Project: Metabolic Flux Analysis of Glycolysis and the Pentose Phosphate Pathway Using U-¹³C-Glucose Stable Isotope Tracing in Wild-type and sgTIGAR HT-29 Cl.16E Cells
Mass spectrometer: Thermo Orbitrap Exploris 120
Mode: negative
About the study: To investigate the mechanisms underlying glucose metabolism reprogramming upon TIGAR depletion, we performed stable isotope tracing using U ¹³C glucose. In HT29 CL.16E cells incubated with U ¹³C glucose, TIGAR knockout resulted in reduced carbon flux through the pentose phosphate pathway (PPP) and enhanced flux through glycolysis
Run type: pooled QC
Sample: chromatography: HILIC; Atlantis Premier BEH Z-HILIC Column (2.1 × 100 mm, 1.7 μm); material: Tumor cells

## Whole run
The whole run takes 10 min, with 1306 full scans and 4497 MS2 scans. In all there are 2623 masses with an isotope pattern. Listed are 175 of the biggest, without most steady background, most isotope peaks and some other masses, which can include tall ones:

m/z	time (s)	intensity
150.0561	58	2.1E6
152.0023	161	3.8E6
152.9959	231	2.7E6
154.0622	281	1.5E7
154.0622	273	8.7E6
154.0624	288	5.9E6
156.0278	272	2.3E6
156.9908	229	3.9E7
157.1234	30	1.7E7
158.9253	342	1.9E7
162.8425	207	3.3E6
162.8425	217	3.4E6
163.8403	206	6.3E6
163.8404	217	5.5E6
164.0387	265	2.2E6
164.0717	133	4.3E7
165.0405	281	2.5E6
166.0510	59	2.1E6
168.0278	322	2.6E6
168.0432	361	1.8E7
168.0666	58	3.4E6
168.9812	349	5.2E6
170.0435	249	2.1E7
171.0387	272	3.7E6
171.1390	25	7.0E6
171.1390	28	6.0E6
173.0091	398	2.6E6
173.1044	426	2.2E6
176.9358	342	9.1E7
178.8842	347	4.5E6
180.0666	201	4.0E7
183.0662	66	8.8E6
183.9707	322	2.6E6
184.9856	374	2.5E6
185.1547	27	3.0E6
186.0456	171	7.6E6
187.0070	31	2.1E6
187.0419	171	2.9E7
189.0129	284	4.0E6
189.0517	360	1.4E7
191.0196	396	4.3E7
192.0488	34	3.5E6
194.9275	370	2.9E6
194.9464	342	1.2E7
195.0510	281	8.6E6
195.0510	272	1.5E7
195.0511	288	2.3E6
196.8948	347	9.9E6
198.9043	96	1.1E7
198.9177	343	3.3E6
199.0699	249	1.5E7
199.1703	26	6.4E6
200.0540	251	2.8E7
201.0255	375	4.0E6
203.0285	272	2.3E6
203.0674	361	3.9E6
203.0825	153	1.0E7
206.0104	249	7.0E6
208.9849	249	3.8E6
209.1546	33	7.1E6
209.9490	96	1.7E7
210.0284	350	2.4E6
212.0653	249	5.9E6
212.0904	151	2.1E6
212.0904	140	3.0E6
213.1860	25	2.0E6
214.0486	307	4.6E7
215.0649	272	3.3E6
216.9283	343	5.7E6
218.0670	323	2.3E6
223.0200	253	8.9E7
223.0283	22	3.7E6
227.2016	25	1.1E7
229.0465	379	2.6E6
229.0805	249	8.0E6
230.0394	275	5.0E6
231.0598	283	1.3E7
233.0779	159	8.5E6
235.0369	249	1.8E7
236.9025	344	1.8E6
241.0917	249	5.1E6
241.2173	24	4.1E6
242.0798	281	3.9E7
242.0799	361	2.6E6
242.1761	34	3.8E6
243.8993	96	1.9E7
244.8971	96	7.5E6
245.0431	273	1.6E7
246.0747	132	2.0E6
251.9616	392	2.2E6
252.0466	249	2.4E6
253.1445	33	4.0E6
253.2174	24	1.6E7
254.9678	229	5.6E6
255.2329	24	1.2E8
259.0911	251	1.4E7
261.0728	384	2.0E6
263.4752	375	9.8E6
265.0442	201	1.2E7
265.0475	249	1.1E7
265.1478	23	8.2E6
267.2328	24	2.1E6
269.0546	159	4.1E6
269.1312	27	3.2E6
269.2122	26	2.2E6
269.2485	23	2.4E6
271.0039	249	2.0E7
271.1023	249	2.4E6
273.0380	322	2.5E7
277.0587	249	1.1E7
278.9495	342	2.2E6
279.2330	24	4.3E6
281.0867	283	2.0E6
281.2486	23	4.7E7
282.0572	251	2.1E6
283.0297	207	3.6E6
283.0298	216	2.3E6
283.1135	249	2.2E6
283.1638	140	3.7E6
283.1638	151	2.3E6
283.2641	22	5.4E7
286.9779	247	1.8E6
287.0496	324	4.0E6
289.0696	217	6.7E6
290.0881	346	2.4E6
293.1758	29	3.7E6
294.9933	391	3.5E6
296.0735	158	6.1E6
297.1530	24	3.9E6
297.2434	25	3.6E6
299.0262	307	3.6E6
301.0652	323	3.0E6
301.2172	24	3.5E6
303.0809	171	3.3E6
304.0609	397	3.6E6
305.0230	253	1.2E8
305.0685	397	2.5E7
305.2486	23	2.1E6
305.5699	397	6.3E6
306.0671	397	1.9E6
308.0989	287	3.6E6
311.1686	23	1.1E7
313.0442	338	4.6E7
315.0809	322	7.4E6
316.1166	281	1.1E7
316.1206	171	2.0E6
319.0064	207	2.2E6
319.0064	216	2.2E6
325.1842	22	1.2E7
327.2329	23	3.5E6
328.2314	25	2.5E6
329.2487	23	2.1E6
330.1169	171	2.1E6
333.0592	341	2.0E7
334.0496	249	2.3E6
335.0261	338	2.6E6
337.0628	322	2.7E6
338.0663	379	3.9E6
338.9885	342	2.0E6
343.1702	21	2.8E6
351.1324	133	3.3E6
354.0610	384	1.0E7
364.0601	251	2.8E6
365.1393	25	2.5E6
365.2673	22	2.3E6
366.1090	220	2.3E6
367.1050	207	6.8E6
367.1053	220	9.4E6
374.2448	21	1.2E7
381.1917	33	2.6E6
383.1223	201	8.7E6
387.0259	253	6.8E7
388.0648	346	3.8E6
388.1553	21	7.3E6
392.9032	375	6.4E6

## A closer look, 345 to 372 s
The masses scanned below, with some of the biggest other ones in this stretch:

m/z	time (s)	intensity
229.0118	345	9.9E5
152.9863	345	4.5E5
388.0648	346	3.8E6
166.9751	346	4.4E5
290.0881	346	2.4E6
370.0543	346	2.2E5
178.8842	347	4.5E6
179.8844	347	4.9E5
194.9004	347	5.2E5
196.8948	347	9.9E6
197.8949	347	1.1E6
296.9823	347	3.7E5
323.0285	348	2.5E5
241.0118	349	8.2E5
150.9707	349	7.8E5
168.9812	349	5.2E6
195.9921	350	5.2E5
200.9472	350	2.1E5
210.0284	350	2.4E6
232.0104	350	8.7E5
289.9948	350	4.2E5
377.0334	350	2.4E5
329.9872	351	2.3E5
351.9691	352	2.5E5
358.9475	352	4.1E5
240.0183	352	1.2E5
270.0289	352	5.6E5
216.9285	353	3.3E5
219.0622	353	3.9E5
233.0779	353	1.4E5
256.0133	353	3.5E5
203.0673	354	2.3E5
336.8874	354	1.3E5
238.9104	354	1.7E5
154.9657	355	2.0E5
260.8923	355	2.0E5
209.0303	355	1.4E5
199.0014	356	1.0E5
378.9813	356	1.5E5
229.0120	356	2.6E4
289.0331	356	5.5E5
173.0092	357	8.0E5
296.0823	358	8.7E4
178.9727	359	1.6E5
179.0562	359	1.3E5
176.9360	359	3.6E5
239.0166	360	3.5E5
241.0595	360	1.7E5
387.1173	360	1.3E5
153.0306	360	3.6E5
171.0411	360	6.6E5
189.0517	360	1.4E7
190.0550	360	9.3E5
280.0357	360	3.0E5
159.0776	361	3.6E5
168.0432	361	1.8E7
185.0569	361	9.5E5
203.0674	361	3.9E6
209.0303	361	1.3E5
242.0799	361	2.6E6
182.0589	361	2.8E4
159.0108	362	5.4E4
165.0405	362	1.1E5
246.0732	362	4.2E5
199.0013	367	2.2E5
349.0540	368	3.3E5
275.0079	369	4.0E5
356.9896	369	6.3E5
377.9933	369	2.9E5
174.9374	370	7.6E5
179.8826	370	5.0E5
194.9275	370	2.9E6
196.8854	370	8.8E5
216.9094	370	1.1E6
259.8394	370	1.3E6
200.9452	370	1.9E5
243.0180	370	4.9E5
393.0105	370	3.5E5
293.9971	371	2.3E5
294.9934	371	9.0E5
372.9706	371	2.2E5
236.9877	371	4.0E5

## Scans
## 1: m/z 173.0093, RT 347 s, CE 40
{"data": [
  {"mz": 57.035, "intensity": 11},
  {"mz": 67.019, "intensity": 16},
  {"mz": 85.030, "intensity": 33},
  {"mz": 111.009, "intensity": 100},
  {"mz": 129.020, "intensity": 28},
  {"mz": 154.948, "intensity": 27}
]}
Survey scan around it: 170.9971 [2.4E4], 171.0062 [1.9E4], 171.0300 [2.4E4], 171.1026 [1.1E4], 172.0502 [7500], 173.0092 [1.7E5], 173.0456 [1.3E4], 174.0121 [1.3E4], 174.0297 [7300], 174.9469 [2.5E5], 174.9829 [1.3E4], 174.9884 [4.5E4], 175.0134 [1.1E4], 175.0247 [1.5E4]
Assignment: Composition C6H5O6-; not identified further. Class: Carboxylic acids and derivatives.
Peak formulas, by exact mass: 57.035 = C3H5O-; 67.019 = C4H3O-; 85.030 = C4H5O2- (C2O4 lost); 111.009 = C5H3O3- (CH2O3 lost); 129.020 = C5H5O4- (CO2 lost)

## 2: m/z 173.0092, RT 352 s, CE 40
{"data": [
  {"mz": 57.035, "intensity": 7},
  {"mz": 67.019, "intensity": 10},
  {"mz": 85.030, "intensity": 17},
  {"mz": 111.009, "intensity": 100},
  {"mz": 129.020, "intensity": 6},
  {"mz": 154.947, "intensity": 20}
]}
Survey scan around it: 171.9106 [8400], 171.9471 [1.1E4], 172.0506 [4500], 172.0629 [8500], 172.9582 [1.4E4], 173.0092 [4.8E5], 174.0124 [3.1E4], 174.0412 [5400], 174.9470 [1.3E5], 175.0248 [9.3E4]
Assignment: Composition C6H5O6-; not identified further. Class: Carboxylic acids and derivatives.
Peak formulas, by exact mass: 57.035 = C3H5O-; 67.019 = C4H3O-; 85.030 = C4H5O2- (C2O4 lost); 111.009 = C5H3O3- (CH2O3 lost); 129.020 = C5H5O4- (CO2 lost)

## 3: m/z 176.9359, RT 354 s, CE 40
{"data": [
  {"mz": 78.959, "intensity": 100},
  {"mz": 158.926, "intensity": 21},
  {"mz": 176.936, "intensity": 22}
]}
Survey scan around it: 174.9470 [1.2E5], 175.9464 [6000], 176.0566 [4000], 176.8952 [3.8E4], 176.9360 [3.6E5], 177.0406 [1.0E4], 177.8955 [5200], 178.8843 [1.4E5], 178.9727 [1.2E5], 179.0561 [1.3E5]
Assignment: Likely inorganic or metal-containing ion.

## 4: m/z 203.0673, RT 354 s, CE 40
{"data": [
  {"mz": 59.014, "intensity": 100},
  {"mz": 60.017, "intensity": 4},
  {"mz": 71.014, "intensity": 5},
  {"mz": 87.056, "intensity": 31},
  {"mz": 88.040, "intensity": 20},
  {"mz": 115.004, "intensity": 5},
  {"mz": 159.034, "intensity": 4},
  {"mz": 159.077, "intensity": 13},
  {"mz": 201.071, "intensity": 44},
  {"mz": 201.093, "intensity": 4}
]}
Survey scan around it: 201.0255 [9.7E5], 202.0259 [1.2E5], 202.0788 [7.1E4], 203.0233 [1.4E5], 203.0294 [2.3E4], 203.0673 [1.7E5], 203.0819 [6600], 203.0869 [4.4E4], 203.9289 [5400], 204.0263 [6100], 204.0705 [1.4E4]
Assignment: Ion C7H11N2O5-, likely [M-H]- of C7H12N2O5; structure open. The spectrum may be mixed.
Peak formulas, by exact mass: 59.014 = C2H3O2-; 71.014 = C3H3O2-; 87.056 = C3H7N2O-; 88.040 = C3H6NO2-; 115.004 = C4H3O4- (C3H8N2O lost); 159.077 = C6H11N2O3- (CO2 lost)

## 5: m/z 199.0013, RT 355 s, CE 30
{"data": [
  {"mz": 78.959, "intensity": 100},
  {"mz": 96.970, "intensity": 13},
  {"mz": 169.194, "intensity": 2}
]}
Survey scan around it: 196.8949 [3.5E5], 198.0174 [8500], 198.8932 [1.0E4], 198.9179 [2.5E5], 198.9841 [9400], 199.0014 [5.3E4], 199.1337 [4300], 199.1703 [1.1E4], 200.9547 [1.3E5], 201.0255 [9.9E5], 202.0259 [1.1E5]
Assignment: Ion C4H8O7P-, likely [M-H]- of C4H9O7P; structure open.
Peak formulas, by exact mass: 78.959 = O3P-; 96.970 = H2O4P-
Chance of each structure for C4H9O7P [M-H]-: Erythrose 4-phosphate, O=CC(O)C(O)COP(=O)(O)O (0.21); other (0.79)

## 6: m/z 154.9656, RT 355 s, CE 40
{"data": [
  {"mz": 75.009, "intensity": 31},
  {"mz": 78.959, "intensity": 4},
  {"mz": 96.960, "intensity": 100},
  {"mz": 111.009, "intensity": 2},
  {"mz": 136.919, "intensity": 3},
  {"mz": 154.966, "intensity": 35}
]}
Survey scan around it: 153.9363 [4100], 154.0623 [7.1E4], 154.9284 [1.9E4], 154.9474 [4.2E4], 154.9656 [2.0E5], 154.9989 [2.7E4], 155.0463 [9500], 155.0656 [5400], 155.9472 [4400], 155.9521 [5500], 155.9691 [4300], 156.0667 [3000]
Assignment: [M-H]- of C2H4O6S, probably 2-(sulfooxy)acetic acid, O=C(O)COS(=O)(=O)O. Class: Organic sulfuric acids and derivatives.
Peak formulas, by exact mass: 75.009 = C2H3O3- (SO3 lost); 96.960 = HO4S- hydrogen sulfate; 154.966 = C2H3O6S- (precursor)
Chance of each structure for C2H4O6S [M-H]-: 2-(sulfooxy)acetic acid, O=C(O)COS(=O)(=O)O (0.77); other (0.23)

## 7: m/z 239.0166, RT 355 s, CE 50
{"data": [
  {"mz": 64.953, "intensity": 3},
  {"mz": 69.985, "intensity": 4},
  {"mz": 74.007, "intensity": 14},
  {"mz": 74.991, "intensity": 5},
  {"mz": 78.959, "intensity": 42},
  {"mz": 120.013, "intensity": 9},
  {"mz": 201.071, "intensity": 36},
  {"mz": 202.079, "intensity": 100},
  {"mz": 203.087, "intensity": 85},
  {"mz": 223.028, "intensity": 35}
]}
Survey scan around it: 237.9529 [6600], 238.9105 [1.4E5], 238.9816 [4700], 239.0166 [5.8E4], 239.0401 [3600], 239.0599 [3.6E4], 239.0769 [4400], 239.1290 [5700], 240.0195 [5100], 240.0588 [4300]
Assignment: Composition C6H11N2O4S2-; not identified further. Some main peaks are unassigned, so the spectrum may be mixed. The spectrum may be mixed.

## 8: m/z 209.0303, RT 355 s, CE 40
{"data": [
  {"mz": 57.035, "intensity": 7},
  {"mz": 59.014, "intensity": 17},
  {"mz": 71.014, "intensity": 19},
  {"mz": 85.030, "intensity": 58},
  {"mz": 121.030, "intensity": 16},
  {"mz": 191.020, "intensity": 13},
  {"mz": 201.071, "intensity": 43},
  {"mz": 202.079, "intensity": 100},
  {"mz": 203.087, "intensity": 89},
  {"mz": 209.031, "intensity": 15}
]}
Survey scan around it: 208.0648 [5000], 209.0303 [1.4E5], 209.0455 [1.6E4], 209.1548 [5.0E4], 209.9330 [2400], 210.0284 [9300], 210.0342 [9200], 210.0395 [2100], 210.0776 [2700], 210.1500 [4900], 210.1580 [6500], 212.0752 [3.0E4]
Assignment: Composition C6H9O8-; not identified further. Some main peaks are unassigned, so the spectrum may be mixed.

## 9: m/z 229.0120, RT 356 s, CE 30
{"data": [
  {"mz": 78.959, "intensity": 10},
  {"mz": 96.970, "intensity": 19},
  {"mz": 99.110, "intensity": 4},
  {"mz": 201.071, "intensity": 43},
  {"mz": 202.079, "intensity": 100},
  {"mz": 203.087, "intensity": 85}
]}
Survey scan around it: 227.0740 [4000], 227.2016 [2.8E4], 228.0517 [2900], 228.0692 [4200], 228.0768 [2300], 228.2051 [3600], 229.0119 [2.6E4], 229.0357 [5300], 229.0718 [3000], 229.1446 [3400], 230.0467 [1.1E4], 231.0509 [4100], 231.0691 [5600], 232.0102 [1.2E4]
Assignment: Composition C5H10O8P-; not identified further. Some main peaks are unassigned, so the spectrum may be mixed.

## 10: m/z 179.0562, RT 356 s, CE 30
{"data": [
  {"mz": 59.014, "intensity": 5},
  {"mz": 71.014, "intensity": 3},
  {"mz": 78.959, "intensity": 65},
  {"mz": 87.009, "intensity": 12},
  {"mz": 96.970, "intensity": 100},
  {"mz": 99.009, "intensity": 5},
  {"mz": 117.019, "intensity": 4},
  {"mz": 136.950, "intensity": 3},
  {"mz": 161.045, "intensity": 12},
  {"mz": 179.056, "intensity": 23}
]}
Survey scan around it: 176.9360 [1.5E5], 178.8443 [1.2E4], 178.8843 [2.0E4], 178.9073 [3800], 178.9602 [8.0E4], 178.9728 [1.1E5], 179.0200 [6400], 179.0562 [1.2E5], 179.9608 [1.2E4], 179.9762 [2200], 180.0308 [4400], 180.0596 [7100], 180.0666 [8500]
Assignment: Tentative composition C6H11O6-. Some main peaks are unassigned, so the spectrum may be mixed. The spectrum may be mixed.

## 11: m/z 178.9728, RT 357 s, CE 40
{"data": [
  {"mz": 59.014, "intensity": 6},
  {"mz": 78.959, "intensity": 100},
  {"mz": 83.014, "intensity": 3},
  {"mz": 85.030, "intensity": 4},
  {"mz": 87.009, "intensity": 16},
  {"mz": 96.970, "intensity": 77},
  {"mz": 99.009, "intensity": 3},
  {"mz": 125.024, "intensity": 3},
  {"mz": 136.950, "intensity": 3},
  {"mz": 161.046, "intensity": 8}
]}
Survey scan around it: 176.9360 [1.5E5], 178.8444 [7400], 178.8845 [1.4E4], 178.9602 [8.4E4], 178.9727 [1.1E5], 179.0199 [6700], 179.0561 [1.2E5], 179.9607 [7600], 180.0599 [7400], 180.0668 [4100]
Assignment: Reads as salt cluster ion (C2H5O6PNa-). The spectrum may be mixed.

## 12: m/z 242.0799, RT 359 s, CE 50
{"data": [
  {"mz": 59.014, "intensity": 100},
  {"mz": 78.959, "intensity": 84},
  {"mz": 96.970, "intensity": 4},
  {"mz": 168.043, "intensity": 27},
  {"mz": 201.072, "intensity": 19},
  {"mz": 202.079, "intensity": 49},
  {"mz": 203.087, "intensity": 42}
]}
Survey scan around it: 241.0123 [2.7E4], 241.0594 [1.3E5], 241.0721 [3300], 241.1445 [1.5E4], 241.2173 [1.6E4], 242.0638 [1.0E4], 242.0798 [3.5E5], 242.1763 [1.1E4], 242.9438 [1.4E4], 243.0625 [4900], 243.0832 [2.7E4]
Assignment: Tentative composition C7H17NO6P-.
Peak formulas, by exact mass: 59.014 = C2H3O2-; 78.959 = O3P-; 96.970 = H2O4P-; 168.043 = C4H11NO4P- (C3H6O2 lost)

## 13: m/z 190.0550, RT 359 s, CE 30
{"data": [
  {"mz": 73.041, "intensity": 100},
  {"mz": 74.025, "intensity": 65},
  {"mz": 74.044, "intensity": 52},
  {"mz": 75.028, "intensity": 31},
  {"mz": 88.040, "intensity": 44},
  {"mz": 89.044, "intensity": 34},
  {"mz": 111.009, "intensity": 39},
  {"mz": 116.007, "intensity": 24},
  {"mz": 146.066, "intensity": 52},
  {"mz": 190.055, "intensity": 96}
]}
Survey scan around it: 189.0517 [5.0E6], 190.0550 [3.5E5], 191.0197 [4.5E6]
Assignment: Ion C6H9N2O5-, likely [M-H]- of C6H10N2O5; structure open. The selected precursor is its M+1 isotope peak.

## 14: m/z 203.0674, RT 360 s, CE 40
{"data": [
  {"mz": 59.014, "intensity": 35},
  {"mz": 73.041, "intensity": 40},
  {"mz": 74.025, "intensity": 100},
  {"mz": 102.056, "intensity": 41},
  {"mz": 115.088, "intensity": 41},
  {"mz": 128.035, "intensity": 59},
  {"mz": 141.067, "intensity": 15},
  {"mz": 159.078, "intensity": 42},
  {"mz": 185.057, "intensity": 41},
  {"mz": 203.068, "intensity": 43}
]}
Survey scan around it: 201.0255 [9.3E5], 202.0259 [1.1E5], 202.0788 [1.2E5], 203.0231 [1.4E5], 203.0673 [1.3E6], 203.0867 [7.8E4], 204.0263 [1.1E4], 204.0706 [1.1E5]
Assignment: [M-H]- of C7H12N2O5; probably glycyl-glutamate, NCC(=O)NC(CCC(=O)O)C(=O)O or a near isomer. Class: Carboxylic acids and derivatives.
Peak formulas, by exact mass: 59.014 = C2H3O2-; 73.041 = C2H5N2O-; 74.025 = C2H4NO2-; 102.056 = C4H8NO2-; 115.088 = C5H11N2O- (C2O4 lost); 128.035 = C5H6NO3- (C2H5NO2 lost); 141.067 = C6H9N2O2- (CH2O3 lost); 159.078 = C6H11N2O3- (CO2 lost); 185.057 = C7H9N2O4- (H2O lost); 203.068 = C7H11N2O5- (precursor)

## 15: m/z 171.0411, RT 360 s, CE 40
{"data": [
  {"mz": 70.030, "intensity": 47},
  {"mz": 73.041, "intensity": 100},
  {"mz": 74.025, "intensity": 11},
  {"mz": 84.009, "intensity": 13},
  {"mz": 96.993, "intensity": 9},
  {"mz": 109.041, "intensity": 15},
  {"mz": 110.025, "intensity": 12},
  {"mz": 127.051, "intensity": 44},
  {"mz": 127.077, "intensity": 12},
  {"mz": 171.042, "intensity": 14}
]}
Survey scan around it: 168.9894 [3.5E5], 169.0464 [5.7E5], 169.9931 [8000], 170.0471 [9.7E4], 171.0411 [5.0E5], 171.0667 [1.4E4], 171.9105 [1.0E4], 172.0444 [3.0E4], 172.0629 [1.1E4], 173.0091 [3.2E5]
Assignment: Ion C6H7N2O4-, likely [M-H]- of C6H8N2O4; structure open. Class: Carboxylic acids and derivatives.
Peak formulas, by exact mass: 70.030 = C3H4NO-; 73.041 = C2H5N2O- (C4H2O3 lost); 74.025 = C2H4NO2- (C4H3NO2 lost); 84.009 = C3H2NO2- (C3H5NO2 lost); 96.993 = C4HO3- (C2H6N2O lost); 109.041 = C5H5N2O- (CH2O3 lost); 110.025 = C5H4NO2- (CH3NO2 lost); 127.051 = C5H7N2O2- (CO2 lost); 171.042 = C6H7N2O4- (precursor)
Chance of each structure for C6H8N2O4 [M-H]-: 2-[(2S)-3,6-dioxopiperazin-2-yl]acetic acid, O=C(O)CC1NC(=O)CNC1=O (0.29); 3,7-dioxo-1,4-diazepane-5-carboxylic acid, O=C1CC(C(=O)O)NC(=O)CN1 (0.22); 4-[(2-aminoacetyl)amino]-4-oxobut-2-enoic acid, NCC(=O)NC(=O)C=CC(=O)O (0.11); 2-[(2S)-3,5-dioxopiperazin-2-yl]acetic acid, O=C(O)CC1NCC(=O)NC1=O (0.05); other (0.33)

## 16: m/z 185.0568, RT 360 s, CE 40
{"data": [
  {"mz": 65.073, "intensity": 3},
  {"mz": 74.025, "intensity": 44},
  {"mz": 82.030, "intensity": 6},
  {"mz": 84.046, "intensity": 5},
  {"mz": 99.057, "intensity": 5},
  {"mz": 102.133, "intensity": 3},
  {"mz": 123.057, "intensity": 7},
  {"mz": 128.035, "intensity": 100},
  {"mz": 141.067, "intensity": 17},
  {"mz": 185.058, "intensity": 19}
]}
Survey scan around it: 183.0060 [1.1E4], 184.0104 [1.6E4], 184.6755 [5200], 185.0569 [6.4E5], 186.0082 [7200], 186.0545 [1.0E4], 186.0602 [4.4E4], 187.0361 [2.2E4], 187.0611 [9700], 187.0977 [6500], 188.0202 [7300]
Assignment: Elutes with scan 14, and the two masses fit one molecule, C7H12N2O5, as [M-H]- there and [M-H-H2O]- here. The ion is then C7H9N2O4-.
Peak formulas, by exact mass: 74.025 = C2H4NO2-; 82.030 = C4H4NO-; 84.046 = C4H6NO-; 99.057 = C4H7N2O- (C3H2O3 lost); 123.057 = C6H7N2O- (CH2O3 lost); 128.035 = C5H6NO3- (C2H3NO lost); 141.067 = C6H9N2O2- (CO2 lost); 185.058 = C7H9N2O4- (precursor)

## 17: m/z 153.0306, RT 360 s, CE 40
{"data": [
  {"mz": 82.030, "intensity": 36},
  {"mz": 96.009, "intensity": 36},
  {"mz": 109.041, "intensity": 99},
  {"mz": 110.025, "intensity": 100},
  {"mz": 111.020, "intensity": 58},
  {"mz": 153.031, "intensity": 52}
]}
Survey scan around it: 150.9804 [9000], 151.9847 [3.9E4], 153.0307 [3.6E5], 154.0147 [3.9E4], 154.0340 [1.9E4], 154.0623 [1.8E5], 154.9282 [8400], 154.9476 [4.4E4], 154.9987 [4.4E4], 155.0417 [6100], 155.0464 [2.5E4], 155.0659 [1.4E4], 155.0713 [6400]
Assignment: Ion C6H5N2O3-, likely [M-H]- of C6H6N2O3; structure open.
Peak formulas, by exact mass: 82.030 = C4H4NO- (C2HNO2 lost); 96.009 = C4H2NO2- (C2H3NO lost); 109.041 = C5H5N2O- (CO2 lost); 110.025 = C5H4NO2- (HNCO lost); 111.020 = C4H3N2O2- (C2H2O lost); 153.031 = C6H5N2O3- (precursor)

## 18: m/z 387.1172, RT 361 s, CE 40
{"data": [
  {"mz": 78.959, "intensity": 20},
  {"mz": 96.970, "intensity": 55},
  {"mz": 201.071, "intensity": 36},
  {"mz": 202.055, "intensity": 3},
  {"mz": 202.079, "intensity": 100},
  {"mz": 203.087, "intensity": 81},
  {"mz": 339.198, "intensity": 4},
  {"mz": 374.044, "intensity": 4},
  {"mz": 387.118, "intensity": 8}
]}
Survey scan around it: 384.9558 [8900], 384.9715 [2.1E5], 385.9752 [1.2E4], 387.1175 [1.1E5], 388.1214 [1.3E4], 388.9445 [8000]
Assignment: Formula candidates: C12H24N2O10P-, score 0.84. Under C12H24N2O10P-: fragments: 96.970 H2O4P-, 78.959 O3P-.

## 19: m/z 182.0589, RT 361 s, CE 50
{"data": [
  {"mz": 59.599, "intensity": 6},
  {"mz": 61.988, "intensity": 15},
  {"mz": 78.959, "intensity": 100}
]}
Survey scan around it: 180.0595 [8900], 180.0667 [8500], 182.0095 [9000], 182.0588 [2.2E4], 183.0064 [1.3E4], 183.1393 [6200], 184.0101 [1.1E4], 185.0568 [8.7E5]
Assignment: Tentative composition C5H13NO4P-. This ion alone may not settle the call.
Peak formulas, by exact mass: 78.959 = O3P-

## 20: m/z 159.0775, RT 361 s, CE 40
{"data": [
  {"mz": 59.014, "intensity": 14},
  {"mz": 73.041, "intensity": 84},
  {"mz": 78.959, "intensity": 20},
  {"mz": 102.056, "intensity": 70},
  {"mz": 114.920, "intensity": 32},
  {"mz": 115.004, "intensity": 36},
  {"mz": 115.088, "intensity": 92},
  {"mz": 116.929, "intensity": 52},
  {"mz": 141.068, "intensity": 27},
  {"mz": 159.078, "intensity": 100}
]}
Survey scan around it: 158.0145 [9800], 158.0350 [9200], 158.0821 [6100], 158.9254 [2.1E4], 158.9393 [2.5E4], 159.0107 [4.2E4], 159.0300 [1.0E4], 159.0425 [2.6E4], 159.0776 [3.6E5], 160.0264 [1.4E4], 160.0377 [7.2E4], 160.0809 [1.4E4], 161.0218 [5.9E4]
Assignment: Comes out with scan 14, whose fragments include this mass, so it may be a piece formed before the scan. From this scan alone: Composition C6H11N2O3-; not identified further. Class: Carboxylic acids and derivatives. Possibly formed in the source.
Peak formulas, by exact mass: 59.014 = C2H3O2-; 73.041 = C2H5N2O- (C4H6O2 lost); 102.056 = C4H8NO2- (C2H3NO lost); 115.088 = C5H11N2O- (CO2 lost); 141.068 = C6H9N2O2- (H2O lost); 159.078 = C6H11N2O3- (precursor)

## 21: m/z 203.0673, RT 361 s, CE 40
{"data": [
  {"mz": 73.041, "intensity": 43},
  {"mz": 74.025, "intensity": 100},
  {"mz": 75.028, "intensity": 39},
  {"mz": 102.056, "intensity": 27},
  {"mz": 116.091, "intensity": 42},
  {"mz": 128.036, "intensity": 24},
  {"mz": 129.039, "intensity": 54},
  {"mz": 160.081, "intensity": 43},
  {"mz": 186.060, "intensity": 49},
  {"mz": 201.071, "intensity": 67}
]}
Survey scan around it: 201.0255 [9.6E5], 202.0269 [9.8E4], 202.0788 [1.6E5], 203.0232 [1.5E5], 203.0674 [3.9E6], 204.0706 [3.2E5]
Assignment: [M-H]- of C7H12N2O5; a weak lead is glycyl-glutamate, NCC(=O)NC(CCC(=O)O)C(=O)O or something close to it.

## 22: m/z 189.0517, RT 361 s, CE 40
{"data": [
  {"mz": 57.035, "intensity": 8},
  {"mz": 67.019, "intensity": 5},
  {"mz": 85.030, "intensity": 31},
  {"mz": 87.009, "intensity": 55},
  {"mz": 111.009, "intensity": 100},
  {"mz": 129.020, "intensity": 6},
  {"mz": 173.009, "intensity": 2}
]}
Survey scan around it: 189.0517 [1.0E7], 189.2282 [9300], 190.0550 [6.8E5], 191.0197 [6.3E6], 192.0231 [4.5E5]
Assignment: Ion C6H9N2O5-, likely [M-H]- of C6H10N2O5; structure open.
Peak formulas, by exact mass: 57.035 = C3H5O-; 67.019 = C4H3O-; 85.030 = C4H5O2-; 87.009 = C3H3O3-; 111.009 = C5H3O3- (CH6N2O2 lost); 129.020 = C5H5O4- (CH4N2O lost)
Chance of each structure for C6H10N2O5 [M-H]-: 2-(2-amino-2-iminoethyl)-2-hydroxybutanedioic acid, N=C(N)CC(O)(CC(=O)O)C(=O)O (0.44); CC(O)(CC(=O)OC(=N)N)C(=O)O (in silico) (0.04); other (0.52)

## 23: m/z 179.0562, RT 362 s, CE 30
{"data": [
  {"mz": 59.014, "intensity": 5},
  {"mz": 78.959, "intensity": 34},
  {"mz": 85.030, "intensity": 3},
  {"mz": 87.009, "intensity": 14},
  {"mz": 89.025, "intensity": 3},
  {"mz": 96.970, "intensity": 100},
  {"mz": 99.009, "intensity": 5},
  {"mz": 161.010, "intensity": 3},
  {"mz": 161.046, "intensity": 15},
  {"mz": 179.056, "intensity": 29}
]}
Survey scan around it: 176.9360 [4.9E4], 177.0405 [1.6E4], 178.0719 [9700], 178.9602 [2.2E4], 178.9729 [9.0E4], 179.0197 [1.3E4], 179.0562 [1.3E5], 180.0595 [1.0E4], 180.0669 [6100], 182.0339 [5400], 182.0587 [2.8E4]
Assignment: Composition C6H11O6-; not identified further. Some main peaks are unassigned, so the spectrum may be mixed.

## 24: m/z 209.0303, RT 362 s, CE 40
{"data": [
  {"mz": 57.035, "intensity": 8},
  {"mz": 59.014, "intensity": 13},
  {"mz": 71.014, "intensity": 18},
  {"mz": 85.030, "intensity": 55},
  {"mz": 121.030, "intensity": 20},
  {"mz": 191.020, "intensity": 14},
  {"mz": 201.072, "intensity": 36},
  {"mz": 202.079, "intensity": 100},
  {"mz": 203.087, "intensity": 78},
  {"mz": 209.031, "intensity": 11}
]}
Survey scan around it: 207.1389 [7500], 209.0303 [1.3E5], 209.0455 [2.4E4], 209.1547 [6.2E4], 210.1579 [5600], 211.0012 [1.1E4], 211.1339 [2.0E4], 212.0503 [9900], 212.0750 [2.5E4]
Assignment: Composition C6H9O8-; not identified further. Some main peaks are unassigned, so the spectrum may be mixed.

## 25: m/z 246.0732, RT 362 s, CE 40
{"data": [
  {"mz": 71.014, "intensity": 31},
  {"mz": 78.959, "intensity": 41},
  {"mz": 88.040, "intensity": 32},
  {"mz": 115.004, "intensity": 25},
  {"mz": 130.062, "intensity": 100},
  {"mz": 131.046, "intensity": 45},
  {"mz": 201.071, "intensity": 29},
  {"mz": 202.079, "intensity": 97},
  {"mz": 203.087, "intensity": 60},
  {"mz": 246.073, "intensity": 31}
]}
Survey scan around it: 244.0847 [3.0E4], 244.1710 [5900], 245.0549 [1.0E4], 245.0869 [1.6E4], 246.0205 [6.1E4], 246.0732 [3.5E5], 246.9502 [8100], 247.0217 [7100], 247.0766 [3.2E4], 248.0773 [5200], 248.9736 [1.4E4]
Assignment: Ion C8H12N3O6-, likely [M-H]- of C8H13N3O6; structure open.
Peak formulas, by exact mass: 71.014 = C3H3O2-; 88.040 = C3H6NO2-; 115.004 = C4H3O4-; 130.062 = C4H8N3O2-; 131.046 = C4H7N2O3-; 246.073 = C8H12N3O6- (precursor)
Chance of each structure for C8H13N3O6 [M-H]-: Asn-Asp, NC(=O)CC(N)C(=O)NC(CC(=O)O)C(=O)O (0.34); Gly-Gly-Asp, NCC(=O)NCC(=O)NC(CC(=O)O)C(=O)O (0.20); other (0.46)

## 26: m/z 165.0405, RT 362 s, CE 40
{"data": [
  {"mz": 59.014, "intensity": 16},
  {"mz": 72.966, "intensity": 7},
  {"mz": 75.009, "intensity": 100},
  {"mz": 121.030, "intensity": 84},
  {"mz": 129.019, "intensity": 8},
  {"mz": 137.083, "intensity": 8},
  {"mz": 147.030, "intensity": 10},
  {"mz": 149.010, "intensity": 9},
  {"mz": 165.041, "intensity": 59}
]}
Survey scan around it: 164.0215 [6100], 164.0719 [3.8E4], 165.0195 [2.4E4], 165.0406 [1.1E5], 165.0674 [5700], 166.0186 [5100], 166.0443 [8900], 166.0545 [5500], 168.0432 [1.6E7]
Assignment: Tentatively Xylonic acid, O=C(O)C(O)C(O)C(O)CO (C5H10O6, [M-H]-). Class: Organooxygen compounds.
Peak formulas, by exact mass: 59.014 = C2H3O2-; 75.009 = C2H3O3- (C3H6O3 lost); 129.019 = C5H5O4- (2 H2O lost); 147.030 = C5H7O5- (H2O lost); 149.010 = C4H5O6- (CH4 lost); 165.041 = C5H9O6- (precursor)
Chance of each structure for C5H10O6 [M-H]-: Xylonic acid, O=C(O)C(O)C(O)C(O)CO (0.69); other (0.31)

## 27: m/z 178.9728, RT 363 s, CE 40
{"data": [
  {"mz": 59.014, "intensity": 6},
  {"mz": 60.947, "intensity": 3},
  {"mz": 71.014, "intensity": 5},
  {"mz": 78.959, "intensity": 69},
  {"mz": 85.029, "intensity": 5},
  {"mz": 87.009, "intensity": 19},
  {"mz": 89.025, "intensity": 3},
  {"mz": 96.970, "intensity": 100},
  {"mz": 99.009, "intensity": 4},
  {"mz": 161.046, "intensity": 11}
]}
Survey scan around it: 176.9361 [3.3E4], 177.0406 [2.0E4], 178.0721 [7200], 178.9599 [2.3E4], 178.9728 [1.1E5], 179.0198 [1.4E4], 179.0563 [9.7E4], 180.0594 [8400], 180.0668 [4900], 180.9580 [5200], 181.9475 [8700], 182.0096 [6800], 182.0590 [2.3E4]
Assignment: Reads as salt cluster ion (C2H5O6PNa-). The spectrum may be mixed.

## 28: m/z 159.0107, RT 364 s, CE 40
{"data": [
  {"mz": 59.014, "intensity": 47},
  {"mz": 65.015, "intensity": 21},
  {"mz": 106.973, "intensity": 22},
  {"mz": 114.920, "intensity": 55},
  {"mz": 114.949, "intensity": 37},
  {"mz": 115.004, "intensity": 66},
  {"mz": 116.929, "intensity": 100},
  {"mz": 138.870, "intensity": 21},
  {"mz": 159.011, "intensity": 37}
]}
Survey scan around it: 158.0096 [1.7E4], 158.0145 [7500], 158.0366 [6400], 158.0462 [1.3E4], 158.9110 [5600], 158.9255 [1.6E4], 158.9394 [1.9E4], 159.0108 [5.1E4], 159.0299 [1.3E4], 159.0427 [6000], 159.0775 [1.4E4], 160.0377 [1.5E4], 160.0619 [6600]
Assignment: Likely inorganic or metal-containing ion. The spectrum may be mixed.

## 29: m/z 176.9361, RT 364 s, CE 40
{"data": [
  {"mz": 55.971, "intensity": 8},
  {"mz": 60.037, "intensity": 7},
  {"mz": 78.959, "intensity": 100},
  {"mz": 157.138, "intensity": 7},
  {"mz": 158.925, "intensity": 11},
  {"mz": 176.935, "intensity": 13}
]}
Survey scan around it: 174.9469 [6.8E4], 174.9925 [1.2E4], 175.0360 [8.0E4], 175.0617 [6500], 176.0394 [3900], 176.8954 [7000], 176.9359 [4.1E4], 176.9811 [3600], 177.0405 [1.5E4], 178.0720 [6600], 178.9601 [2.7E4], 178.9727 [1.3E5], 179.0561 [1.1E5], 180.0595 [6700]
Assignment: Neutral losses: H2O to 158.925, H3PO4 to 78.959.

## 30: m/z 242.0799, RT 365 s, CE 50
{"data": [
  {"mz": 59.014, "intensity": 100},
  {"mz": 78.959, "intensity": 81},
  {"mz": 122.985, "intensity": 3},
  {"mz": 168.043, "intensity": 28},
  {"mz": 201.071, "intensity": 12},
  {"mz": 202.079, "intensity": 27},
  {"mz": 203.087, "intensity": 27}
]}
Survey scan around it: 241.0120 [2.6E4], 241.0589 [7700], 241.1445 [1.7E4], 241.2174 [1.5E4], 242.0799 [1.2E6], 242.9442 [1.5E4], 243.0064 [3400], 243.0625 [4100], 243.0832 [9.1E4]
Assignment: Tentative composition C7H17NO6P-.
Peak formulas, by exact mass: 59.014 = C2H3O2-; 78.959 = O3P-; 168.043 = C4H11NO4P- (C3H6O2 lost)

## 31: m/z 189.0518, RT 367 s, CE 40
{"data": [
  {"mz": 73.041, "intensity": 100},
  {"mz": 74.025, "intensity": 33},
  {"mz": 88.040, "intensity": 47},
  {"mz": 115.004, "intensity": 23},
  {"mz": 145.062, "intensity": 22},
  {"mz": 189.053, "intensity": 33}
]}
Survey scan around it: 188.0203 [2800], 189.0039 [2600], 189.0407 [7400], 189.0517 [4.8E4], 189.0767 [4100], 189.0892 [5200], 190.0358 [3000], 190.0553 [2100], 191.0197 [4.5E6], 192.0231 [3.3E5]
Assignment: [M-H]- of C6H10N2O5; probably Glycyl-dl-aspartic acid, NCC(=O)NC(CC(=O)O)C(=O)O or a near isomer. Class: Carboxylic acids and derivatives.
Peak formulas, by exact mass: 73.041 = C2H5N2O-; 74.025 = C2H4NO2-; 88.040 = C3H6NO2-; 115.004 = C4H3O4- (C2H6N2O lost); 145.062 = C5H9N2O3- (CO2 lost); 189.053 = C6H9N2O5- (precursor)

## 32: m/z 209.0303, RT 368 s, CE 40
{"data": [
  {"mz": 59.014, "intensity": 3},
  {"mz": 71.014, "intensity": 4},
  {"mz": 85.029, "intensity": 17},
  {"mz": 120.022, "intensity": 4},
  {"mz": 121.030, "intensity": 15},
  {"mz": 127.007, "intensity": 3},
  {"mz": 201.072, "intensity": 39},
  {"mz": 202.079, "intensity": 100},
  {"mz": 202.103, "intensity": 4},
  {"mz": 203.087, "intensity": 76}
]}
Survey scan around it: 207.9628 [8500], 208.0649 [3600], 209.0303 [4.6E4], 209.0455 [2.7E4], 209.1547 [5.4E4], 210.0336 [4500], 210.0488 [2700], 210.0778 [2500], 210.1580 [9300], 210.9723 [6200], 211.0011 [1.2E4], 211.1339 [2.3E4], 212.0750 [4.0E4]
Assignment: Composition C6H9O8-; not identified further. Some main peaks are unassigned, so the spectrum may be mixed. The spectrum may be mixed.

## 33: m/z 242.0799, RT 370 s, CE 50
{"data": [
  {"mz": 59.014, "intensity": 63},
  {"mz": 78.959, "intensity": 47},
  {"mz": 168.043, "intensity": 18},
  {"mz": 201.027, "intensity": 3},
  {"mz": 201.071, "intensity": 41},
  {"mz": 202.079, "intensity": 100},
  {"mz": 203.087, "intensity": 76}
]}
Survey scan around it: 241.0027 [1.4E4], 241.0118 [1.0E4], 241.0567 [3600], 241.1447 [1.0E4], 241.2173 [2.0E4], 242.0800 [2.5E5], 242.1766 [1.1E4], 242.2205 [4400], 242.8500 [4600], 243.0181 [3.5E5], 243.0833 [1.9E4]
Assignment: Tentative composition C7H17NO6P-. This scan alone may not settle the call. Some main peaks are unassigned, so the spectrum may be mixed.

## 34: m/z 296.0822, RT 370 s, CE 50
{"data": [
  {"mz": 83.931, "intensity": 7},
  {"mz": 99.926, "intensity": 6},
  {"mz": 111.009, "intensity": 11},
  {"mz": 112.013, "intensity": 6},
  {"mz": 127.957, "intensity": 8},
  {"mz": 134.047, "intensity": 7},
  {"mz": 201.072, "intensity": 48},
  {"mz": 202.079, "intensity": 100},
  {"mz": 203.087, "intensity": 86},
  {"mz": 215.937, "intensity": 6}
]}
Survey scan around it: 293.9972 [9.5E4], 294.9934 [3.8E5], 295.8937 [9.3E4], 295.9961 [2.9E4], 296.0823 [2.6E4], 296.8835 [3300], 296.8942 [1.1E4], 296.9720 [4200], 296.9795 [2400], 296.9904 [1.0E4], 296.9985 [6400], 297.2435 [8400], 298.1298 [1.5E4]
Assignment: Small ions: 134.047 C5H4N5-, 111.009 C5H3O3-. The spectrum may be mixed.

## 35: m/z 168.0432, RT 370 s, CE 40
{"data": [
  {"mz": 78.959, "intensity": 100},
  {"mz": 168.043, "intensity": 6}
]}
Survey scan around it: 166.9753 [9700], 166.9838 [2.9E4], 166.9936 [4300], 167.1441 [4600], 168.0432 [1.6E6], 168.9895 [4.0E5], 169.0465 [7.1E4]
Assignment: Ion C4H11NO4P-, likely [M-H]- of C4H12NO4P; structure open. This scan alone may not settle the call.
Peak formulas, by exact mass: 78.959 = O3P- (C4H11NO lost); 168.043 = C4H11NO4P- (precursor)
Chance of each structure for C4H12NO4P [M-H]-: Demanyl phosphate, CN(C)CCOP(=O)(O)O (0.14); other (0.86)

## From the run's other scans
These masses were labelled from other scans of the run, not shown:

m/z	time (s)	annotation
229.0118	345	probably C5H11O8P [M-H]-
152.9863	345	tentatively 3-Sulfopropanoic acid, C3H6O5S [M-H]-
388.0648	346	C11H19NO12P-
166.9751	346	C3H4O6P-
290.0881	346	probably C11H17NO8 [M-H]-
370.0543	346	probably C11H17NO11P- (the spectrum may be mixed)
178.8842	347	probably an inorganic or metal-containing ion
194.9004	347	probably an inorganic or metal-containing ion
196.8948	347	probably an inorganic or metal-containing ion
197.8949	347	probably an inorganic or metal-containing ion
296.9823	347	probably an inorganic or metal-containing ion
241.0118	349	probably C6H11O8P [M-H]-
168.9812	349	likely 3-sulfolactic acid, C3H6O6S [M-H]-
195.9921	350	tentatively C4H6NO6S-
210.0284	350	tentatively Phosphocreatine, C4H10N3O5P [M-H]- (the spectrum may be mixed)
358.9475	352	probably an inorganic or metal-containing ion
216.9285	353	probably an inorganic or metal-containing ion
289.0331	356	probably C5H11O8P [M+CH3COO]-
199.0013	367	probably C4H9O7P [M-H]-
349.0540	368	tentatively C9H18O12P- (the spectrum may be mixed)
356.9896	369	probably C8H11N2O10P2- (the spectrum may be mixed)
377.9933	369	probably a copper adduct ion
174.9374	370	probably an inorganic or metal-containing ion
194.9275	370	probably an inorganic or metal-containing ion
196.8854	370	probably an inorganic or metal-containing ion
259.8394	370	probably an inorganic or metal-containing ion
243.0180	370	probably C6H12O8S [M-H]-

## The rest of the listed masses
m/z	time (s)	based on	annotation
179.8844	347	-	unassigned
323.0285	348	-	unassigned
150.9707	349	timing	probably [M-H-H2O]- of the molecule that gives 168.9812 (likely 3-sulfolactic acid)
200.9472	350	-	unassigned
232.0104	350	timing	probably [M+Na-2H]- of the molecule that gives 210.0284 (tentatively Phosphocreatine)
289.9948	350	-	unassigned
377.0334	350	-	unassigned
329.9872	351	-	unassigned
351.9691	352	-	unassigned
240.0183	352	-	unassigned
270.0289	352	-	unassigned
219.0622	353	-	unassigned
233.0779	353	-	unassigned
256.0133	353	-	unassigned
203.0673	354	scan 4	probably C7H12N2O5 [M-H]- (the spectrum may be mixed)
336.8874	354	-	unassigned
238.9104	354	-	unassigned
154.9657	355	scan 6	likely 2-(sulfooxy)acetic acid, C2H4O6S [M-H]-
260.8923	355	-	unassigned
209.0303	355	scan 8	probably C6H9O8- (the spectrum may be mixed)
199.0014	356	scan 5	probably C4H9O7P [M-H]-
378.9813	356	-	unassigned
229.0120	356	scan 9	probably C5H10O8P- (the spectrum may be mixed)
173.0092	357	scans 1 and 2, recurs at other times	C6H5O6- (perhaps background, or a peak's tail)
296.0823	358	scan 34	unassigned
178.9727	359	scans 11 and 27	probably a salt cluster ion
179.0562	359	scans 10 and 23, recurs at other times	tentatively C6H11O6- (the spectrum may be mixed) (perhaps background, or a peak's tail)
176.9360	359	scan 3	probably an inorganic or metal-containing ion
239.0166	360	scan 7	probably C6H11N2O4S2- (the spectrum may be mixed)
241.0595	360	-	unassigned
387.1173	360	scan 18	unassigned
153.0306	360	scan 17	probably C6H6N2O3 [M-H]-
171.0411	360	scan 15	probably C6H8N2O4 [M-H]-
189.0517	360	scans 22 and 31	likely Glycyl-dl-aspartic acid or an isomer, C6H10N2O5 [M-H]-
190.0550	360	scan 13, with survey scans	probably an isotope peak of 189.0517
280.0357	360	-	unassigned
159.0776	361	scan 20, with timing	C6H11N2O3-, probably an in-source fragment of the molecule that gives 203.0674 (likely glycyl-glutamate or an isomer)
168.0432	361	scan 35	probably C4H12NO4P [M-H]-
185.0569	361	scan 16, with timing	probably [M-H-H2O]- of the molecule that gives 203.0674 (likely glycyl-glutamate or an isomer)
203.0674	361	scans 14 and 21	likely glycyl-glutamate or an isomer, C7H12N2O5 [M-H]-
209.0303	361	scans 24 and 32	probably C6H9O8- (the spectrum may be mixed)
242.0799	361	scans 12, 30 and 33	tentatively C7H17NO6P-
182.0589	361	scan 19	tentatively C5H13NO4P-
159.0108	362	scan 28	probably an inorganic or metal-containing ion
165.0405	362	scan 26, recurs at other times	tentatively Xylonic acid, C5H10O6 [M-H]- (perhaps background, or a peak's tail)
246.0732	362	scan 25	probably C8H13N3O6 [M-H]-
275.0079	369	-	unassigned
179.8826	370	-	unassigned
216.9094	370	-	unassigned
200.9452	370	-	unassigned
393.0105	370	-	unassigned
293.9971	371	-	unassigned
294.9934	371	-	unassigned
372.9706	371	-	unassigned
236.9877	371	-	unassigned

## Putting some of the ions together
- At 349 s, 2 masses probably come from one molecule, likely 3-sulfolactic acid (C3H6O6S): 168.9812 [M-H]- and 150.9707 [M-H-H2O]-.
- At 350 s, 2 masses probably come from one molecule, tentatively Phosphocreatine (C4H10N3O5P): 210.0284 [M-H]- and 232.0104 [M+Na-2H]-.
- At 361 s, 3 masses probably come from one molecule, likely glycyl-glutamate or an isomer (C7H12N2O5): 203.0674 [M-H]-, 185.0569 [M-H-H2O]- and 159.0776 fragment.